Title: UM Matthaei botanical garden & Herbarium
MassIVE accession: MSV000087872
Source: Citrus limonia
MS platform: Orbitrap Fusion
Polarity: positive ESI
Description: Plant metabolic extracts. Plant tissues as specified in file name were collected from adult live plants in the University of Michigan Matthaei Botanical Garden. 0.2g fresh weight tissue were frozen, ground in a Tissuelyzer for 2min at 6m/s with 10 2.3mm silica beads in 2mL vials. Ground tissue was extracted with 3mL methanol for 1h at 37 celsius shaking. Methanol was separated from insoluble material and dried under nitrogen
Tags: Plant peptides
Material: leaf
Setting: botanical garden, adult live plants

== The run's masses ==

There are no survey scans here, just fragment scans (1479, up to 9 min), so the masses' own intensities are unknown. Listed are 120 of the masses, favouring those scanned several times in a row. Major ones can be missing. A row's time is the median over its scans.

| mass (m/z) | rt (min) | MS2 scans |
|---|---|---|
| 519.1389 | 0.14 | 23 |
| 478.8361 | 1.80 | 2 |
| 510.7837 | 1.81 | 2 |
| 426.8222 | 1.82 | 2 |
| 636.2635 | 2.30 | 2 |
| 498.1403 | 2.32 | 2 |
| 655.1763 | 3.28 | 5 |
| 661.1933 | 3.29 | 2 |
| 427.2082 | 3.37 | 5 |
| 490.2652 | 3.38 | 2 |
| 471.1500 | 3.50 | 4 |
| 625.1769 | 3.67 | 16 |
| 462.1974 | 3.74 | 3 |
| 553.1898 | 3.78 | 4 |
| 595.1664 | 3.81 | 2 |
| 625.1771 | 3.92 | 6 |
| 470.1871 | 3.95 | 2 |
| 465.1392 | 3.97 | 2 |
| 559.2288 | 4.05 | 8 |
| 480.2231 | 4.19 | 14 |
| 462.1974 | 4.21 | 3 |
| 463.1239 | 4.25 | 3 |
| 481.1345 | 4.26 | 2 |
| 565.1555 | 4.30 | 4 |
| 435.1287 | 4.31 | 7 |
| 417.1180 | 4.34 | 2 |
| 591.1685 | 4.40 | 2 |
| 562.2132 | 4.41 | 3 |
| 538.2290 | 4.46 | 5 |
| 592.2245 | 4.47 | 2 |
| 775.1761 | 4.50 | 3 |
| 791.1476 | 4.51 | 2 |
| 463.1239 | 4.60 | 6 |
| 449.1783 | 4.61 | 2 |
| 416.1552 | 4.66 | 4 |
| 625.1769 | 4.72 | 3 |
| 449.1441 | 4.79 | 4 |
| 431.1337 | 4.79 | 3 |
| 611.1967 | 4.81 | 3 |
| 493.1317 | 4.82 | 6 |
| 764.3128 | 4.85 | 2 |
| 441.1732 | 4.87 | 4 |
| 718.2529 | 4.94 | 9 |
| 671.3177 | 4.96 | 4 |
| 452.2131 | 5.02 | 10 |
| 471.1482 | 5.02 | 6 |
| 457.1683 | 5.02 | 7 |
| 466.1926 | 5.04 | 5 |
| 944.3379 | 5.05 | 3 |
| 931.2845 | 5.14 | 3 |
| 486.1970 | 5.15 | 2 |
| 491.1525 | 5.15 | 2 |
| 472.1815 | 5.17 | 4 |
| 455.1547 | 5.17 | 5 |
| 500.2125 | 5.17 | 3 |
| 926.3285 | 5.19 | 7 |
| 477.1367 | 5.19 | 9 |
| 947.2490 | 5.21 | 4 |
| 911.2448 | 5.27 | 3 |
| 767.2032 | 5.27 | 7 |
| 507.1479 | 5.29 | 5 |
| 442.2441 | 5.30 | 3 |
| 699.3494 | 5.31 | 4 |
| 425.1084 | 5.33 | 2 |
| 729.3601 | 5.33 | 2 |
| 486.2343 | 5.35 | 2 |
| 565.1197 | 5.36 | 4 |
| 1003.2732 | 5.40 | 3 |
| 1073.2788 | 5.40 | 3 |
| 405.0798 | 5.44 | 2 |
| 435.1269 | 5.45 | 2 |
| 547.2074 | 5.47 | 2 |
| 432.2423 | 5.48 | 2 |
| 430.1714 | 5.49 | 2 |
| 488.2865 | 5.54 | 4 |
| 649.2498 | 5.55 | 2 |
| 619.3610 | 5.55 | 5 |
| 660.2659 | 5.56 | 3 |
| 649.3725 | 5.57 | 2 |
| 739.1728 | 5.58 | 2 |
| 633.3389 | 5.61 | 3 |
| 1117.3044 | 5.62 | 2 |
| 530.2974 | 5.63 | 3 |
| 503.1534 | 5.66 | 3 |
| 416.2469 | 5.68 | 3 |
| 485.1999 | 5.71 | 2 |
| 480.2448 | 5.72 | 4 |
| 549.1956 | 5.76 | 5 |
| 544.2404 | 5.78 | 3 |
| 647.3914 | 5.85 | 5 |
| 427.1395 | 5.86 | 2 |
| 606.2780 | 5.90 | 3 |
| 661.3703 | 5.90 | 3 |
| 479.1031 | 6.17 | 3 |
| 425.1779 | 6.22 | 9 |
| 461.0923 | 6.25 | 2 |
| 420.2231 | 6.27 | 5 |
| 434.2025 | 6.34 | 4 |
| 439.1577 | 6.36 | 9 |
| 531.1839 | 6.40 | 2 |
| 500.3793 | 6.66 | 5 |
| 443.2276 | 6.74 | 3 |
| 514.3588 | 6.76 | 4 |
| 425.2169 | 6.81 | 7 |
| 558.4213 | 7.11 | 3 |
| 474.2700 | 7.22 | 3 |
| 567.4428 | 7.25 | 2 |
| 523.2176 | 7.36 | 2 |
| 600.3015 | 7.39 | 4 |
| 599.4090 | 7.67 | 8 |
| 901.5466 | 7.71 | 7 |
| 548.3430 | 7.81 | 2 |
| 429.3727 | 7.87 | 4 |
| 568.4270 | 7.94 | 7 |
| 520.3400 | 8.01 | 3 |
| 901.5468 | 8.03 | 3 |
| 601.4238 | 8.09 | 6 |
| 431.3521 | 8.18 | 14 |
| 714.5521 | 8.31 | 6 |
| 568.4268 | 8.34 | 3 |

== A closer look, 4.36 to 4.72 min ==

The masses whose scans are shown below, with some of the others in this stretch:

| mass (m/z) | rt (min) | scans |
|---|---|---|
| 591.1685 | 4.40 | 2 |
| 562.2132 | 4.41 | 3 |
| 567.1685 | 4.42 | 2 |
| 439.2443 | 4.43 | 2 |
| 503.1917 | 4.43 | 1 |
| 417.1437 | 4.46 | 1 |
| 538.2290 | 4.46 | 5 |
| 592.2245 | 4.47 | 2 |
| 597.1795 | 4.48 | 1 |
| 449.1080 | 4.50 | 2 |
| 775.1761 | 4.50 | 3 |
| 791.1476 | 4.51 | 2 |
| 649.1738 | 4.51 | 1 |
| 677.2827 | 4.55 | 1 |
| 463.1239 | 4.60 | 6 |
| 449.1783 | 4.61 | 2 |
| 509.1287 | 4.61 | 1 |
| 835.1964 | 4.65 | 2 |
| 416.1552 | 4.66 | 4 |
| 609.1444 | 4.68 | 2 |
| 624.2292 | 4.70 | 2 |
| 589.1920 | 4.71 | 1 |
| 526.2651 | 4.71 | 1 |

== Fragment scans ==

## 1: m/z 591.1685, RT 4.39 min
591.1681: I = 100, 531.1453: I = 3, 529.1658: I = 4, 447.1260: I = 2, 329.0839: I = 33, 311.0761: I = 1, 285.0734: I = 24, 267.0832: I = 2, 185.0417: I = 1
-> Ion C26H32NaO14+, likely [M+Na]+ of C26H32O14; structure open. (p = 0.99).
Peak assignments:
- 185.0417 C6H10NaO5+
- 285.0734 C14H14NaO5+
- 329.0839 C12H18NaO9+
- 447.1260 C20H24NaO10+
- 591.1681 C26H32NaO14+ precursor

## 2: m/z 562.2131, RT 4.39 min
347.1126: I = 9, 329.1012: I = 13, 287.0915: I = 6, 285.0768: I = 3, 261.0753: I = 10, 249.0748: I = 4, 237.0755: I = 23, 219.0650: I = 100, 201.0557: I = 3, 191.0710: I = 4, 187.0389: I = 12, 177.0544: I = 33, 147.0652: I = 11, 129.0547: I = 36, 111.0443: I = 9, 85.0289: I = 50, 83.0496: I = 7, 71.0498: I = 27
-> Ion C24H36NO14+, likely [M+NH4]+ of C24H32O14; structure open. (p = 1.00). Class: Organooxygen compounds.
Peak assignments:
- 71.0498 C4H7O+
- 83.0496 C5H7O+
- 85.0289 C4H5O2+
- 111.0443 C6H7O2+
- 129.0547 C6H9O3+
- 147.0652 C6H11O4+
- 177.0544 C10H9O3+
- 187.0389 C11H7O3+
- 191.0710 C11H11O3+
- 219.0650 C12H11O4+
- 237.0755 C12H13O5+
- 261.0753 C14H13O5+
- 287.0915 C16H15O5+

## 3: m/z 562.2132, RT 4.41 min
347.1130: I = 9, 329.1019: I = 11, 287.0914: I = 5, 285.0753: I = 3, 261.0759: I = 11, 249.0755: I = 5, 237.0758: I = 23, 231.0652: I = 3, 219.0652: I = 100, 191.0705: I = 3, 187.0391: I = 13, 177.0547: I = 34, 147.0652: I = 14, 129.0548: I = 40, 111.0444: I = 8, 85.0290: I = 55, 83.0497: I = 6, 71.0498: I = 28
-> Ion C24H36NO14+, likely [M+NH4]+ of C24H32O14; structure open. (p = 1.00). Class: Organooxygen compounds.
Peak assignments:
- 71.0498 C4H7O+
- 83.0497 C5H7O+
- 85.0290 C4H5O2+
- 111.0444 C6H7O2+
- 129.0548 C6H9O3+
- 147.0652 C6H11O4+
- 177.0547 C10H9O3+
- 187.0391 C11H7O3+
- 219.0652 C12H11O4+
- 237.0758 C12H13O5+
- 249.0755 C13H13O5+
- 261.0759 C14H13O5+
- 287.0914 C16H15O5+

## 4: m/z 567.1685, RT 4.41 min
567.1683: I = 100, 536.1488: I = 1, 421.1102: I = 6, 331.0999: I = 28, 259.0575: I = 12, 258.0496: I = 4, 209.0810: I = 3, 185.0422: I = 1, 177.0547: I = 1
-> Comes out with scan 2, and together they fit one molecule, C24H32O14, as [M+NH4]+ there and [M+Na]+ here. So this ion is probably C24H32NaO14+.
Peak assignments:
- 209.0810 C11H13O4+
- 258.0496 C12H11NaO5+•
- 259.0575 C12H12NaO5+
- 331.0999 C12H20NaO9+
- 421.1102 C18H22NaO10+
- 567.1683 C24H32NaO14+ precursor

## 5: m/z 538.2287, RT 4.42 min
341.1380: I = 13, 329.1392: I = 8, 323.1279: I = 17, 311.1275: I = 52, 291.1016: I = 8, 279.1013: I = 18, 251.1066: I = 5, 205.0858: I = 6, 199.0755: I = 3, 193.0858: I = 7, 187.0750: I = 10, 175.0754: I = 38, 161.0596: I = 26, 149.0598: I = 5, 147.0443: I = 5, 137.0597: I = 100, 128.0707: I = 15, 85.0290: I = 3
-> The ion is C26H36NO11+. (p = 1.00). Class: 2-arylbenzofuran flavonoids.
Peak assignments:
- 137.0597 C8H9O2+
- 147.0443 C9H7O2+
- 149.0598 C9H9O2+
- 161.0596 C10H9O2+
- 175.0754 C11H11O2+
- 187.0750 C12H11O2+
- 193.0858 C11H13O3+
- 205.0858 C12H13O3+
- 251.1066 C17H15O2+
- 279.1013 C18H15O3+
- 291.1016 C19H15O3+
- 311.1275 C19H19O4+
- 329.1392 C19H21O5+
- 341.1380 C20H21O5+

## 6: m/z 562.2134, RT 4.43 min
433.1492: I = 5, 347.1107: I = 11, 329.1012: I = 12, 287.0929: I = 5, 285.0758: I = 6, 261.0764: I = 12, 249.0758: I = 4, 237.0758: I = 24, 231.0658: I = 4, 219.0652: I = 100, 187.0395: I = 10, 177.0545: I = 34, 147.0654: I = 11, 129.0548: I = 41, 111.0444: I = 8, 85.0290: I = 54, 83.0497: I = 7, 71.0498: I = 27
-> Ion C24H36NO14+, likely [M+NH4]+ of C24H32O14; structure open. (p = 1.00).
Peak assignments:
- 71.0498 C4H7O+
- 83.0497 C5H7O+
- 85.0290 C4H5O2+
- 111.0444 C6H7O2+
- 129.0548 C6H9O3+
- 147.0654 C6H11O4+
- 177.0545 C10H9O3+
- 187.0395 C11H7O3+
- 219.0652 C12H11O4+
- 237.0758 C12H13O5+
- 261.0764 C14H13O5+
- 285.0758 C16H13O5+
- 433.1492 C22H25O9+

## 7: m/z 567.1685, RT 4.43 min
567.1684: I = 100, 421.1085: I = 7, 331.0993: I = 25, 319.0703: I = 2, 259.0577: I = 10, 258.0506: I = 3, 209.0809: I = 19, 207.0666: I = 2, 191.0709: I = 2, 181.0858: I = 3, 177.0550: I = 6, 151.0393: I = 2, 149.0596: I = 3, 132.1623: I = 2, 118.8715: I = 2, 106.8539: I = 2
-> Appears at about the same time as scan 2, and the two masses fit one molecule, C24H32O14, as [M+NH4]+ there and [M+Na]+ here. That would make the ion C24H32NaO14+.
Peak assignments:
- 149.0596 C9H9O2+
- 151.0393 C8H7O3+
- 177.0550 C10H9O3+
- 181.0858 C10H13O3+
- 191.0709 C11H11O3+
- 209.0809 C11H13O4+
- 258.0506 C12H11NaO5+•
- 259.0577 C12H12NaO5+
- 331.0993 C12H20NaO9+
- 567.1684 C24H32NaO14+ precursor

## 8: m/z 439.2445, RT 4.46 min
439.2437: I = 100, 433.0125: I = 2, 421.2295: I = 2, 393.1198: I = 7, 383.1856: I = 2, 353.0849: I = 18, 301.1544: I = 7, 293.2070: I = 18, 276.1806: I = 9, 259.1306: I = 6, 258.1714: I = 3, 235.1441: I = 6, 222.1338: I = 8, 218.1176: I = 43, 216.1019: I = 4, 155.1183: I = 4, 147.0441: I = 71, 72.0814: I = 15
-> Small ions: 155.1183 C8H15N2O+, 72.0814 C4H10N+.

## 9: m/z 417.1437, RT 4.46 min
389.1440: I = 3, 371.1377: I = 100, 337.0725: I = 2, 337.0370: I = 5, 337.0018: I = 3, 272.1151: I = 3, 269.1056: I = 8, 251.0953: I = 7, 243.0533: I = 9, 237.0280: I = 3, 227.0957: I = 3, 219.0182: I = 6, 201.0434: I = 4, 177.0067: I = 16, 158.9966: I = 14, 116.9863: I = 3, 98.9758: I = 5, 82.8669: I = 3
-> Reads as metal adduct ion. (p = 0.61)

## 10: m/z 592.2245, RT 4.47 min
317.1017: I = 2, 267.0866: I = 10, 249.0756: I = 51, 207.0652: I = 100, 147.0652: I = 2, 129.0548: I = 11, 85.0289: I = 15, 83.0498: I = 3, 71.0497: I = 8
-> Ion C25H38NO15+, likely [M+NH4]+ of C25H34O15; structure open. (p = 0.99). Class: Benzofurans.
Peak assignments:
- 71.0497 C4H7O+
- 85.0289 C4H5O2+
- 129.0548 C6H9O3+
- 207.0652 C11H11O4+
- 249.0756 C13H13O5+
- 267.0866 C13H15O6+

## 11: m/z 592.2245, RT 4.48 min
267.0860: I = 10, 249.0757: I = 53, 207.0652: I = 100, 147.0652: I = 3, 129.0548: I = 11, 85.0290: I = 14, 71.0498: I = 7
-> Ion C25H38NO15+, likely [M+NH4]+ of C25H34O15; structure open. (p = 0.99). Class: Benzofurans.
Peak assignments:
- 71.0498 C4H7O+
- 85.0290 C4H5O2+
- 129.0548 C6H9O3+
- 207.0652 C11H11O4+
- 249.0757 C13H13O5+
- 267.0860 C13H15O6+

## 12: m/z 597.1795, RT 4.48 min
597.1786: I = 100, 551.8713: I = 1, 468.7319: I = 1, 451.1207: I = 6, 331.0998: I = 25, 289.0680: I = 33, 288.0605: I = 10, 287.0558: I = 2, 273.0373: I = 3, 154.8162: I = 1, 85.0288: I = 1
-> Elutes with scan 10, and together they fit one molecule, C25H34O15, as [M+NH4]+ there and [M+Na]+ here. That would make the ion C25H34NaO15+.
Peak assignments:
- 273.0373 C12H10NaO6+
- 287.0558 C15H11O6+
- 288.0605 C13H13NaO6+•
- 289.0680 C13H14NaO6+
- 331.0998 C12H20NaO9+
- 451.1207 C19H24NaO11+
- 597.1786 C25H34NaO15+ precursor

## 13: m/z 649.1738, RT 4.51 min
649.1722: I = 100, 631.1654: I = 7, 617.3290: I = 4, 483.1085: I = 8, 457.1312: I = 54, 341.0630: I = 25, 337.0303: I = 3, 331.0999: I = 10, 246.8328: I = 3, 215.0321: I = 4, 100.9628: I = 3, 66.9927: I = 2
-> Ion C28H34NaO16+, likely [M+Na]+ of C28H34O16; structure open. (p = 0.99). Class: Flavonoids.
Peak assignments:
- 215.0321 C10H8NaO4+
- 331.0999 C12H20NaO9+
- 341.0630 C16H14NaO7+
- 457.1312 C18H26NaO12+
- 631.1654 C28H32NaO15+ loss of H2O
- 649.1722 C28H34NaO16+ precursor

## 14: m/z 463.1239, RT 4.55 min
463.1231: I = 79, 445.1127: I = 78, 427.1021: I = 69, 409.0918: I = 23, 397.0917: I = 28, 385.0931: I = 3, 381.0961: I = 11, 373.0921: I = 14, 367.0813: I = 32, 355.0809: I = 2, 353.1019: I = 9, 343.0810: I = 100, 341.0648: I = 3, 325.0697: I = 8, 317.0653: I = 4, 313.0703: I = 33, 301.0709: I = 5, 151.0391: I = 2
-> The ion is C22H23O11+. (p = 1.00). Class: Flavonoids.
Peak assignments:
- 301.0709 C16H13O6+
- 313.0703 C17H13O6+
- 317.0653 C16H13O7+
- 343.0810 C18H15O7+
- 353.1019 C20H17O6+
- 367.0813 C20H15O7+
- 373.0921 C19H17O8+ loss of C3H6O3
- 381.0961 C21H17O7+
- 397.0917 C21H17O8+
- 409.0918 C22H17O8+ loss of 3 H2O
- 427.1021 C22H19O9+ loss of 2 H2O
- 445.1127 C22H21O10+ loss of H2O
- 463.1231 C22H23O11+ precursor

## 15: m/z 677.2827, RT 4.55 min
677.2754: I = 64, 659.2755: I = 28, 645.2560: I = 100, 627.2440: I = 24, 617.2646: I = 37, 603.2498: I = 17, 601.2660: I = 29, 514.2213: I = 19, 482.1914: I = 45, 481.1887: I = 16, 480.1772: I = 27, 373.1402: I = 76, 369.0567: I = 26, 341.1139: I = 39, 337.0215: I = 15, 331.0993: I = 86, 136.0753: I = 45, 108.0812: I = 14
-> Ion formula probably C35H41N4O10+. (p = 0.65).
Peak assignments:
- 108.0812 C7H10N+
- 136.0753 C8H10NO+
- 341.1139 C18H17N2O5+
- 369.0567 C14H13N2O10+
- 373.1402 C19H21N2O6+
- 480.1772 C25H26N3O7+
- 481.1887 C28H25N4O4+
- 482.1914 C25H28N3O7+
- 601.2660 C33H37N4O7+ loss of C2H4O3
- 627.2440 C34H35N4O8+
- 645.2560 C34H37N4O9+ loss of CH4O
- 677.2754 C35H41N4O10+ precursor

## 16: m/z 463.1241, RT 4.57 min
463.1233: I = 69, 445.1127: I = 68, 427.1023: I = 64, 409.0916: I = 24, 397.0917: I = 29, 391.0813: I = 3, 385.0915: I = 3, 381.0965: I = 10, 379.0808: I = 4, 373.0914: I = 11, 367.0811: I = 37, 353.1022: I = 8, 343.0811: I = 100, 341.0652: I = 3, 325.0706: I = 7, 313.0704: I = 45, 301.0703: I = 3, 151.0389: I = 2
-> The ion is C22H23O11+. (p = 1.00). Class: Flavonoids.
Peak assignments:
- 313.0704 C17H13O6+
- 325.0706 C18H13O6+
- 343.0811 C18H15O7+
- 353.1022 C20H17O6+
- 367.0811 C20H15O7+
- 373.0914 C19H17O8+ loss of C3H6O3
- 381.0965 C21H17O7+
- 397.0917 C21H17O8+
- 409.0916 C22H17O8+ loss of 3 H2O
- 427.1023 C22H19O9+ loss of 2 H2O
- 445.1127 C22H21O10+ loss of H2O
- 463.1233 C22H23O11+ precursor

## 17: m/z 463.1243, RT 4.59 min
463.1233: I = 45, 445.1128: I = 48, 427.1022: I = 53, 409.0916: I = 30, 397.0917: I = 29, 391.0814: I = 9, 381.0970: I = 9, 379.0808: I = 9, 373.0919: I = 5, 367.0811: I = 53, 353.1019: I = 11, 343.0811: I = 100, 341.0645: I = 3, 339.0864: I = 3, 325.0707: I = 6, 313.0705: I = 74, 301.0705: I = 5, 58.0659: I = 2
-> The ion is C22H23O11+. (p = 1.00). Class: Flavonoids.
Peak assignments:
- 301.0705 C16H13O6+
- 313.0705 C17H13O6+
- 325.0707 C18H13O6+
- 343.0811 C18H15O7+
- 353.1019 C20H17O6+
- 367.0811 C20H15O7+
- 373.0919 C19H17O8+ loss of C3H6O3
- 379.0808 C21H15O7+
- 381.0970 C21H17O7+
- 391.0814 C22H15O7+
- 397.0917 C21H17O8+
- 409.0916 C22H17O8+ loss of 3 H2O
- 427.1022 C22H19O9+ loss of 2 H2O
- 445.1128 C22H21O10+ loss of H2O
- 463.1233 C22H23O11+ precursor

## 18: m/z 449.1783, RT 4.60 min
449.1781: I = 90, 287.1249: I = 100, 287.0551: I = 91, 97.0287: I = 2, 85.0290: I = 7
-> Ion C21H30NaO9+, likely [M+Na]+ of C21H30O9; structure open. (p = 0.99).
Peak assignments:
- 85.0290 C4H5O2+
- 287.1249 C15H20NaO4+
- 449.1781 C21H30NaO9+ precursor

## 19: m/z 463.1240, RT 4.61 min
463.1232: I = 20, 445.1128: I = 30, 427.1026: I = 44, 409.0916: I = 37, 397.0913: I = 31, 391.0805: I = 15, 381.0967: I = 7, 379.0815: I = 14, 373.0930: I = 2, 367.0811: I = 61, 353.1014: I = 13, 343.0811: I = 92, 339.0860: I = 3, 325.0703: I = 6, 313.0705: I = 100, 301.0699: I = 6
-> The ion is C22H23O11+. (p = 1.00). Class: Flavonoids.
Peak assignments:
- 313.0705 C17H13O6+
- 325.0703 C18H13O6+
- 343.0811 C18H15O7+
- 353.1014 C20H17O6+
- 367.0811 C20H15O7+
- 379.0815 C21H15O7+
- 381.0967 C21H17O7+
- 391.0805 C22H15O7+
- 397.0913 C21H17O8+
- 409.0916 C22H17O8+ loss of 3 H2O
- 427.1026 C22H19O9+ loss of 2 H2O
- 445.1128 C22H21O10+ loss of H2O
- 463.1232 C22H23O11+ precursor

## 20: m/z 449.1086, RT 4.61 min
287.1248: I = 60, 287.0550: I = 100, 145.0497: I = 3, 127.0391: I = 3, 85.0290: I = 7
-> The ion is C21H21O11+. (p = 0.97). Class: Flavonoids.
Peak assignments:
- 85.0290 C4H5O2+
- 287.0550 C15H11O6+

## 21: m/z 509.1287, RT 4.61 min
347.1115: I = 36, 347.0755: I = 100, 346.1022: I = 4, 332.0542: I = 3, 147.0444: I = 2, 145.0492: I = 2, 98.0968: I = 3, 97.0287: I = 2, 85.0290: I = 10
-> Tentatively Spinacetin 3-glucoside, COc1cc(-c2oc3cc(O)c(OC)c(O)c3c(=O)c2OC2OC(CO)C(O)C(O)C2O)ccc1O or a related isomer (C23H24O13, [M+H]+). (p = 0.50). Class: Flavonoids.
Peak assignments:
- 85.0290 C4H5O2+
- 347.0755 C17H15O8+

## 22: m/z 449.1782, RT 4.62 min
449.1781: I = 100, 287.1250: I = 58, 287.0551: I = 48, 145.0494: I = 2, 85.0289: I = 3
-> Ion C21H30NaO9+, likely [M+Na]+ of C21H30O9; structure open. (p = 0.99).
Peak assignments:
- 85.0289 C4H5O2+
- 287.1250 C15H20NaO4+
- 449.1781 C21H30NaO9+ precursor

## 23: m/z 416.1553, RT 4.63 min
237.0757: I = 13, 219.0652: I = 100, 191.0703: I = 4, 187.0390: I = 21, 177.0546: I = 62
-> Ion C18H26NO10+, likely [M+NH4]+ of C18H22O10; structure open. (p = 1.00). Class: Organooxygen compounds.
Structure candidates for C18H22O10 [M+NH4]+, most likely first:
- 0.09 Picraquassioside A, COc1c(CCC(=O)O)c(OC2OC(CO)C(O)C(O)C2O)cc2occc12
- 0.05 COc1cc2occc2c(OC2OC(CO)C(O)C(O)C2O)c1CCC(=O)O
- 0.86 something else
Peak assignments:
- 177.0546 C10H9O3+
- 187.0390 C11H7O3+
- 219.0652 C12H11O4+
- 237.0757 C12H13O5+

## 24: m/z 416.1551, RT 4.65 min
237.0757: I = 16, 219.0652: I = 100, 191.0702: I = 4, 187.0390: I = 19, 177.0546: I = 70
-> Ion C18H26NO10+, likely [M+NH4]+ of C18H22O10; structure open. (p = 1.00). Class: Organooxygen compounds.
Structure candidates for C18H22O10 [M+NH4]+, most likely first:
- 0.09 Picraquassioside A, COc1c(CCC(=O)O)c(OC2OC(CO)C(O)C(O)C2O)cc2occc12
- 0.05 COc1cc2occc2c(OC2OC(CO)C(O)C(O)C2O)c1CCC(=O)O
- 0.86 something else
Peak assignments:
- 177.0546 C10H9O3+
- 187.0390 C11H7O3+
- 219.0652 C12H11O4+
- 237.0757 C12H13O5+

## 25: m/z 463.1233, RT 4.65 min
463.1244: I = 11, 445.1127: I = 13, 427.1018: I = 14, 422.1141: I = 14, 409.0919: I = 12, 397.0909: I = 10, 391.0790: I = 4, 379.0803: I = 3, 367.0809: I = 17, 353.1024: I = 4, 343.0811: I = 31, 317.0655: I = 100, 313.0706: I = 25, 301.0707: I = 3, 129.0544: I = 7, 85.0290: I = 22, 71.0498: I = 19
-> The ion is C22H23O11+. (p = 1.00). Class: Flavonoids.
Peak assignments:
- 71.0498 C4H7O+
- 85.0290 C4H5O2+
- 129.0544 C6H9O3+
- 313.0706 C17H13O6+
- 317.0655 C16H13O7+
- 343.0811 C18H15O7+
- 367.0809 C20H15O7+
- 409.0919 C22H17O8+ loss of 3 H2O
- 427.1018 C22H19O9+ loss of 2 H2O
- 445.1127 C22H21O10+ loss of H2O
- 463.1244 C22H23O11+ precursor

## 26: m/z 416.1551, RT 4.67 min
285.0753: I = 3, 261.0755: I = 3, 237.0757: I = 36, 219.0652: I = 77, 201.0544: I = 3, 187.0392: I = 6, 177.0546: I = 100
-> Ion C18H26NO10+, likely [M+NH4]+ of C18H22O10; structure open. (p = 1.00).
Structure candidates for C18H22O10 [M+NH4]+, most likely first:
- 0.09 Picraquassioside A, COc1c(CCC(=O)O)c(OC2OC(CO)C(O)C(O)C2O)cc2occc12
- 0.05 COc1cc2occc2c(OC2OC(CO)C(O)C(O)C2O)c1CCC(=O)O
- 0.86 something else
Peak assignments:
- 177.0546 C10H9O3+
- 187.0392 C11H7O3+
- 219.0652 C12H11O4+
- 237.0757 C12H13O5+

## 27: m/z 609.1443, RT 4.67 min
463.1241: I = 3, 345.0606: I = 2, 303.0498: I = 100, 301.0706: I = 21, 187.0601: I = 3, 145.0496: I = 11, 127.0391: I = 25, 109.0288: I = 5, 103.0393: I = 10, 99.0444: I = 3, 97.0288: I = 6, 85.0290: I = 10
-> Tentatively CC(O)(CC(=O)O)CC(=O)OCC1OC(Oc2c(-c3ccc(O)c(O)c3)oc3cc(O)cc(O)c3c2=O)C(O)C(O)C1O or a related isomer (C27H28O16, [M+H]+). (p = 0.52).
Structure candidates for C27H28O16 [M+H]+, most likely first:
- 0.34 CC(O)(CC(=O)O)CC(=O)OCC1OC(Oc2c(-c3ccc(O)c(O)c3)oc3cc(O)cc(O)c3c2=O)C(O)C(O)C1O
- 0.66 something else
Peak assignments:
- 85.0290 C4H5O2+
- 97.0288 C5H5O2+
- 103.0393 C4H7O3+
- 109.0288 C6H5O2+
- 127.0391 C6H7O3+
- 145.0496 C6H9O4+
- 301.0706 C16H13O6+
- 303.0498 C15H11O7+

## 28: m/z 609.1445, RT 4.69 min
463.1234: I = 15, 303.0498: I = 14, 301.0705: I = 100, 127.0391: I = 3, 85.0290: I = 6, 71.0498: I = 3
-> Ion C27H29O16+, likely [M+H]+ of C27H28O16; structure open. (p = 0.91).
Peak assignments:
- 85.0290 C4H5O2+
- 301.0705 C16H13O6+
- 303.0498 C15H11O7+
- 463.1234 C22H23O11+

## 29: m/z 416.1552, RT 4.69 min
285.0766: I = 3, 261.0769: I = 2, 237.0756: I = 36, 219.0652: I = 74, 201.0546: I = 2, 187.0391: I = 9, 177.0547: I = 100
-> Ion C18H26NO10+, likely [M+NH4]+ of C18H22O10; structure open. (p = 1.00). Class: Organooxygen compounds.
Structure candidates for C18H22O10 [M+NH4]+, most likely first:
- 0.09 Picraquassioside A, COc1c(CCC(=O)O)c(OC2OC(CO)C(O)C(O)C2O)cc2occc12
- 0.05 COc1cc2occc2c(OC2OC(CO)C(O)C(O)C2O)c1CCC(=O)O
- 0.86 something else
Peak assignments:
- 177.0547 C10H9O3+
- 187.0391 C11H7O3+
- 219.0652 C12H11O4+
- 237.0756 C12H13O5+

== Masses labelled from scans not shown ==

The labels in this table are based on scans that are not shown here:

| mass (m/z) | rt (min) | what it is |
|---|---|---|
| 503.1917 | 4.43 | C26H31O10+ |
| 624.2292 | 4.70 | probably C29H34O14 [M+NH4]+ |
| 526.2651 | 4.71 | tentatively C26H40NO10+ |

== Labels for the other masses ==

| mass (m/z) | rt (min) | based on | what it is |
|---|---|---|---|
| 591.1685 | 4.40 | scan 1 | probably C26H32O14 [M+Na]+ |
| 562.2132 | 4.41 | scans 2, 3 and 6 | probably C24H32O14 [M+NH4]+ |
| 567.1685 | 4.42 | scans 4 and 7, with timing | probably [M+Na]+ of the molecule that gives 562.2132 (C24H32O14) |
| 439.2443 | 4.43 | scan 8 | not assigned |
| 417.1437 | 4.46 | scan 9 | probably a metal adduct ion |
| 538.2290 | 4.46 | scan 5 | C26H36NO11+ |
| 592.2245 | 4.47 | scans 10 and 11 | probably C25H34O15 [M+NH4]+ |
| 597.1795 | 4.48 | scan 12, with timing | probably [M+Na]+ of the molecule that gives 592.2245 (C25H34O15) |
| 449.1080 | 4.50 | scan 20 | C21H21O11+ |
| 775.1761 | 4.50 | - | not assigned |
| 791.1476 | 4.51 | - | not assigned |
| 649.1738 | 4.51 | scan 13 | probably C28H34O16 [M+Na]+ |
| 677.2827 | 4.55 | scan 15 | tentatively C35H41N4O10+ |
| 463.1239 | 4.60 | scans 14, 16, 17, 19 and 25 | C22H23O11+ |
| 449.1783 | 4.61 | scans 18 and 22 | probably C21H30O9 [M+Na]+ |
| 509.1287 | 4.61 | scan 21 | tentatively Spinacetin 3-glucoside or an isomer, C23H24O13 [M+H]+ |
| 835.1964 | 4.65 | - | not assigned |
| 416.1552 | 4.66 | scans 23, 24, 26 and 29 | probably C18H22O10 [M+NH4]+ |
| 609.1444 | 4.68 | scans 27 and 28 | tentatively CC(O)(CC(=O)O)CC(=O)OCC1OC(Oc2c(-c3ccc(O)c(O)c3)oc3cc(O)cc(O)c3c2=O)C(O)C(O)C1O or an isomer, C27H28O16 [M+H]+ |
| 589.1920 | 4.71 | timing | probably [M+H-H2O]+ of the molecule that gives 624.2292 (C29H34O14) |

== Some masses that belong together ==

- At 4.41 min, 2 masses probably come from one molecule, C24H32O14: 562.2132 [M+NH4]+ and 567.1685 [M+Na]+.
- At 4.47 min, 2 masses probably come from one molecule, C25H34O15: 592.2245 [M+NH4]+ and 597.1795 [M+Na]+.
- At 4.70 min, 2 masses probably come from one molecule, C29H34O14: 624.2292 [M+NH4]+ and 589.1920 [M+H-H2O]+.